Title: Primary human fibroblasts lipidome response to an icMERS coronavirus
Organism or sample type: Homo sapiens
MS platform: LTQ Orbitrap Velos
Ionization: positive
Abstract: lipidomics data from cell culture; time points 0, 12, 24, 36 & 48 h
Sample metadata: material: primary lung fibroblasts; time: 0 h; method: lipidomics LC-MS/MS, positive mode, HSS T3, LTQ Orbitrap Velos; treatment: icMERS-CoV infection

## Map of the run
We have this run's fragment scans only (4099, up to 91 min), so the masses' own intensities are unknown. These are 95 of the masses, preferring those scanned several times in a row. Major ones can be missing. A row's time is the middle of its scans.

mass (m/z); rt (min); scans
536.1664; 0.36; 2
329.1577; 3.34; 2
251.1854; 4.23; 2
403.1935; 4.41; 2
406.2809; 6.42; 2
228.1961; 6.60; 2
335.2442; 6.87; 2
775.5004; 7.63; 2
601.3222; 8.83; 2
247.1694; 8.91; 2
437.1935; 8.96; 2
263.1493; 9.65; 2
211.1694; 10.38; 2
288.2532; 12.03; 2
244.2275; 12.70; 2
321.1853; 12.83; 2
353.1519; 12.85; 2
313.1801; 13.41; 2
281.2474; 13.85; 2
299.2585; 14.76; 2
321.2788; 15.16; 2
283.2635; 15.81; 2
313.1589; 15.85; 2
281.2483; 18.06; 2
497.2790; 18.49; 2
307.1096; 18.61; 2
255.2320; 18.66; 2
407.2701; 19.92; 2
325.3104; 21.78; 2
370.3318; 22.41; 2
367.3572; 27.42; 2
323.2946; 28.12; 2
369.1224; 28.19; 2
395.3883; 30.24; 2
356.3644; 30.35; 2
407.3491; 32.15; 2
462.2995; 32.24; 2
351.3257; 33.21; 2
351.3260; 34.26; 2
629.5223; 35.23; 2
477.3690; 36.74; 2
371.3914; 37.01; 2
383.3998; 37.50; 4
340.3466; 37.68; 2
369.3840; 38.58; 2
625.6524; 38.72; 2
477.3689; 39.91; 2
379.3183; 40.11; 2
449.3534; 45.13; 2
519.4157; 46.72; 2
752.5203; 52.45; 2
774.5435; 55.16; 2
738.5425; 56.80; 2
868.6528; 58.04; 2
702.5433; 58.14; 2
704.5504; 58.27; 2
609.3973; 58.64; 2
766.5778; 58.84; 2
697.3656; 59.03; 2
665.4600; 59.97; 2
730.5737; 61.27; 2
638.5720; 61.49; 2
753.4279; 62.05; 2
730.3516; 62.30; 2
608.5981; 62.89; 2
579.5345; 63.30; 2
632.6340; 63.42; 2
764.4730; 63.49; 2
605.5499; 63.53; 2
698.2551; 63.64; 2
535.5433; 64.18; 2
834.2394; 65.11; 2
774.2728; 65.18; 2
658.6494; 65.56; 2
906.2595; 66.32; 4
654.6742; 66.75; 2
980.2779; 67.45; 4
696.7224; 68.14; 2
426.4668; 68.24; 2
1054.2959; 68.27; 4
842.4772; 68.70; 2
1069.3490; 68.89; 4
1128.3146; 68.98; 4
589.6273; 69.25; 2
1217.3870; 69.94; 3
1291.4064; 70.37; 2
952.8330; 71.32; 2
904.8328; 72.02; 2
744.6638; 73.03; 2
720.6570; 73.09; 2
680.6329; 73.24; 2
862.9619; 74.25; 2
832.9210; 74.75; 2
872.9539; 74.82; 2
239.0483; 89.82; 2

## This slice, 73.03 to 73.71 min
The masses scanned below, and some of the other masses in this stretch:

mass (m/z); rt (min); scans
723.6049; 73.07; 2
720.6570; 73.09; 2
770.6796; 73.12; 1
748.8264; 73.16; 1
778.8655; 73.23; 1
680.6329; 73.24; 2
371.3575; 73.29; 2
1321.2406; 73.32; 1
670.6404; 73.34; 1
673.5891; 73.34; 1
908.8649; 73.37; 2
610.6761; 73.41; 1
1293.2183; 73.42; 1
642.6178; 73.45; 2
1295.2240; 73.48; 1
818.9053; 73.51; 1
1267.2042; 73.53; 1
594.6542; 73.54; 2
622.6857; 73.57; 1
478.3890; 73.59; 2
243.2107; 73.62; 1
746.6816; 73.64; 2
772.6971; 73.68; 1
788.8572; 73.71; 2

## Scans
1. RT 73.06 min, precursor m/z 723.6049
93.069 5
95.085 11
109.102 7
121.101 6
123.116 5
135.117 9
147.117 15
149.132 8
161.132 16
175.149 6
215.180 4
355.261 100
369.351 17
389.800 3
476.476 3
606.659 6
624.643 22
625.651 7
Tentatively the lipid CE 22:4 (C49H80O2, [M+Na]+). (p = 0.67).
Peak assignments: 93.069: C7H9+; 95.085: C7H11+; 109.102: C8H13+; 121.101: C9H13+; 123.116: C9H15+; 135.117: C10H15+; 147.117: C11H15+; 149.132: C11H17+; 161.132: C12H17+; 215.180: C16H23+; 355.261: C22H36NaO2+

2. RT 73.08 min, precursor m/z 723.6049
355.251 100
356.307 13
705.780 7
Ion formula probably C49H80NaO2+. A better scan would help confirm this. Some main peaks are unassigned, so the spectrum may be mixed.

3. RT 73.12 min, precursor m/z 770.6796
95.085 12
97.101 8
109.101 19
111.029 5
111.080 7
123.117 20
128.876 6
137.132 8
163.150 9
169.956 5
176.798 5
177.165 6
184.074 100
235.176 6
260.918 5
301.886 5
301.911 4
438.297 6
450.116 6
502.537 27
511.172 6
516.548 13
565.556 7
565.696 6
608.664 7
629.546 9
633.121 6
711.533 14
Low-mass fragments fit 137.132 C10H17+, 123.117 C9H15+, 109.101 C8H13+, 97.101 C7H13+, 95.085 C7H11+.

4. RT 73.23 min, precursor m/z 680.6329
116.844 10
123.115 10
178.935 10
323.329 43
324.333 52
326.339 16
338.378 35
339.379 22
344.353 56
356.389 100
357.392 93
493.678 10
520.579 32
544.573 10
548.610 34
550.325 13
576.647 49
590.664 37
Ion formula probably C46H82NO2+. A better scan would help confirm this. (p = 0.81).
Peak assignments: 323.329: C22H43O+; 338.378: C23H48N+; 344.353: C21H46NO2+; 356.389: C23H50NO+; 520.579: C36H74N+; 548.610: C38H78N+

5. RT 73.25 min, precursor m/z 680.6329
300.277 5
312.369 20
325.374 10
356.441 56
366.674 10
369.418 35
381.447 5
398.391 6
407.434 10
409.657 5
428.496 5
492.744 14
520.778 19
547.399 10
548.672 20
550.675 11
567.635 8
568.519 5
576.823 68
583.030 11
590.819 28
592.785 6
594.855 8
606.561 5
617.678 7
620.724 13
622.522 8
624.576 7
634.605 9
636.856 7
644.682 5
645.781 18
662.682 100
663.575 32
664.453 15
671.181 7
Reads as inorganic or metal-containing ion. (p = 0.65)

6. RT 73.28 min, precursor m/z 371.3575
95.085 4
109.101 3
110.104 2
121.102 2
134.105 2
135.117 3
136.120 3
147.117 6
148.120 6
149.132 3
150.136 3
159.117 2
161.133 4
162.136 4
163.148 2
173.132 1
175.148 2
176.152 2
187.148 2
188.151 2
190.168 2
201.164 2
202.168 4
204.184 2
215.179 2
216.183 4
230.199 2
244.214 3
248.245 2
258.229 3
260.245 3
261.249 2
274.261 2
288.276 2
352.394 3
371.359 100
Low-mass fragments fit 163.148 C12H19+, 161.133 C12H17+, 159.117 C12H15+, 149.132 C11H17+, 147.117 C11H15+, 135.117 C10H15+, 121.102 C9H13+, 109.101 C8H13+, 95.085 C7H11+.

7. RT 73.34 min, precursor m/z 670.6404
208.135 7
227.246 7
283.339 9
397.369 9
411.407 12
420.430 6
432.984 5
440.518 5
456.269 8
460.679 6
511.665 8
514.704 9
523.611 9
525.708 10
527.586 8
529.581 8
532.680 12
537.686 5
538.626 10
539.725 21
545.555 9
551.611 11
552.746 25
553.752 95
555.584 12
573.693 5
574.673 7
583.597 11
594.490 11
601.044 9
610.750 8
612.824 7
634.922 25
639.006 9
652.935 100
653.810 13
Reads as inorganic or metal-containing ion. (p = 0.65)

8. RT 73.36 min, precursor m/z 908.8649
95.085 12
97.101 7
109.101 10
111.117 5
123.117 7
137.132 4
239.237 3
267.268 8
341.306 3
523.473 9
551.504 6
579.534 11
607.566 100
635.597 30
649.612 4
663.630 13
Level 3: TG 54:0 | C57H110O6 | [M+NH4]+.
Peak assignments: 95.085: C7H11+; 97.101: C7H13+; 109.101: C8H13+; 111.117: C8H15+; 123.117: C9H15+; 137.132: C10H17+; 267.268: C18H35O+; 523.473: C33H63O4+; 551.504: C35H67O4+; 579.534: C37H71O4+; 607.566: C39H75O4+; 635.597: C41H79O4+; 663.630: C43H83O4+

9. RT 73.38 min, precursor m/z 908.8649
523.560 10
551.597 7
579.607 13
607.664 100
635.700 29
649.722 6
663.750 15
Ion formula C57H114NO6+; adduct and structure open. (p = 0.94).
Peak assignments: 579.607: C39H79O2+; 649.722: C45H93O+

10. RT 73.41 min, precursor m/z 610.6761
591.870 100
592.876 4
Ion formula probably C41H86NO+. What was isolated is the M+2 isotope of that ion.

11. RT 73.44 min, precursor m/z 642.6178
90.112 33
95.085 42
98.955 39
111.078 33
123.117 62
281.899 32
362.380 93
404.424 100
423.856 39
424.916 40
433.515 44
Ion formula C43H80NO2+; adduct and structure open. (p = 0.97).
Peak assignments: 95.085: C7H11+; 123.117: C9H15+; 362.380: C25H48N+; 404.424: C28H54N+

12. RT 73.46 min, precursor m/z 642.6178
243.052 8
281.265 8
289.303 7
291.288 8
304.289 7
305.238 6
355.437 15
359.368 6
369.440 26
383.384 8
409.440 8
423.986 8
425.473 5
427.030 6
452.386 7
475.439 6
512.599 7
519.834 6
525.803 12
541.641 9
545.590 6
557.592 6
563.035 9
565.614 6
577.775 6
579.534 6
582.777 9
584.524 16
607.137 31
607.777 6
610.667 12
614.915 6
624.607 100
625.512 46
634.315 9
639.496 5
Ion formula probably C43H80NO2+.

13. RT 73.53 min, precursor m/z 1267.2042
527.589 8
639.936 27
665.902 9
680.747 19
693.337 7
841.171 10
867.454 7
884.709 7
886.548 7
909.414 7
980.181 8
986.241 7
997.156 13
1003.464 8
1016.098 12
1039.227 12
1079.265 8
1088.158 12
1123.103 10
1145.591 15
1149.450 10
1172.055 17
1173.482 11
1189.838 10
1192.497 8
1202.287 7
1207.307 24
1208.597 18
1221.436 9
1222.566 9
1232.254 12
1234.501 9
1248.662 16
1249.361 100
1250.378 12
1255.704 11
Ion formula probably C86H156NO4+. Another ion of the same compound would help confirm this. Some main peaks are unassigned, so the spectrum may be mixed.

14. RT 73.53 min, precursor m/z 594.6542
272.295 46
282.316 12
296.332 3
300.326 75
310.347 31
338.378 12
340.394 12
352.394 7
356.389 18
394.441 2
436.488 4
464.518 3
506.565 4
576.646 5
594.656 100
Ion formula C40H84NO+; adduct and structure open. (p = 0.97). Class: Organonitrogen compounds.
Peak assignments: 272.295: C17H38NO+; 282.316: C19H40N+; 296.332: C20H42N+; 300.326: C19H42NO+; 310.347: C21H44N+; 338.378: C23H48N+; 340.394: C23H50N+; 352.394: C24H50N+; 356.389: C23H50NO+; 436.488: C30H62N+; 506.565: C35H72N+; 576.646: C40H82N+; 594.656: C40H84NO+ (precursor)

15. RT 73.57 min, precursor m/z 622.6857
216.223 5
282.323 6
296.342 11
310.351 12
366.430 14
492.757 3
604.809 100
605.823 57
Ion formula probably C42H88NO+. A better scan would help confirm this.

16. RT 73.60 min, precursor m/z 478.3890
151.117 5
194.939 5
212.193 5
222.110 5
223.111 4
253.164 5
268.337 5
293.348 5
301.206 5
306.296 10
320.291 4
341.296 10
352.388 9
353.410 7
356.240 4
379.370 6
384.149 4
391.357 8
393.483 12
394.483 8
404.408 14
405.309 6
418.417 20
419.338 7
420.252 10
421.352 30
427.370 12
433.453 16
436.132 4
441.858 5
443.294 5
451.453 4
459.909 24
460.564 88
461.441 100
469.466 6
Ion formula probably C29H52NO4+. A better scan would help confirm this. Some main peaks are unassigned, so the spectrum may be mixed.

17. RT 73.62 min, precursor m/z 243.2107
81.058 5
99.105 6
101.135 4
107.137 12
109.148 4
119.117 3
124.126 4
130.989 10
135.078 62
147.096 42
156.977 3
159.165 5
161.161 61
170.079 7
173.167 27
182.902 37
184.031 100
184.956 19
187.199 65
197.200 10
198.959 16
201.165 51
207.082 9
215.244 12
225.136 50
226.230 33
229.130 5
Ion formula C18H27+; adduct and structure open. A better scan would help confirm this. Some main peaks are unassigned, so the spectrum may be mixed.

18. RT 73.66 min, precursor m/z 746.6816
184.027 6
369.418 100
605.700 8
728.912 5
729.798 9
Ion formula probably C51H88NO2+. A better scan would help confirm this. Some main peaks are unassigned, so the spectrum may be mixed.

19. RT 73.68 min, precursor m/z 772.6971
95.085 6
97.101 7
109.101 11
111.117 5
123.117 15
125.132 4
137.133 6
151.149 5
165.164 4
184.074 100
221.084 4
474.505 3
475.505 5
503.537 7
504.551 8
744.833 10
Low-mass fragments fit 151.149 C11H19+, 137.133 C10H17+, 123.117 C9H15+, 111.117 C8H15+, 109.101 C8H13+, 97.101 C7H13+, 95.085 C7H11+.

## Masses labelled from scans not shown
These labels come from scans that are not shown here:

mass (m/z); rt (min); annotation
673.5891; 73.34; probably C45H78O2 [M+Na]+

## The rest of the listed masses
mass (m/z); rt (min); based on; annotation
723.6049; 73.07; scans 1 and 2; tentatively CE 22:4, C49H80O2 [M+Na]+
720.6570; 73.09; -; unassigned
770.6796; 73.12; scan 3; unassigned
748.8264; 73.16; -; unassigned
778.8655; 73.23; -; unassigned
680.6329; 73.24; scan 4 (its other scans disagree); tentatively C46H82NO2+
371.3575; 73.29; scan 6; unassigned
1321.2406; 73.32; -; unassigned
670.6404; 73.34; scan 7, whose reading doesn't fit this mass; unassigned
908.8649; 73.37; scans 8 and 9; TG 54:0, C57H110O6 [M+NH4]+
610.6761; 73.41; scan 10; perhaps an isotope peak of C41H86NO+
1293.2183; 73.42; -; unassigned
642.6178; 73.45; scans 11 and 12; C43H80NO2+
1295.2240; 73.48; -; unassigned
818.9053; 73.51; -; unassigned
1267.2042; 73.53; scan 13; tentatively C86H156NO4+ (the spectrum may be mixed)
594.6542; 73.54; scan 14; C40H84NO+
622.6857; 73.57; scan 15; tentatively C42H88NO+
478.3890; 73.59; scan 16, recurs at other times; tentatively C29H52NO4+ (the spectrum may be mixed) (perhaps background, or a peak's tail)
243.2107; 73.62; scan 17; probably C18H27+ (the spectrum may be mixed)
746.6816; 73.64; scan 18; tentatively C51H88NO2+ (the spectrum may be mixed)
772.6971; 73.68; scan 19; unassigned
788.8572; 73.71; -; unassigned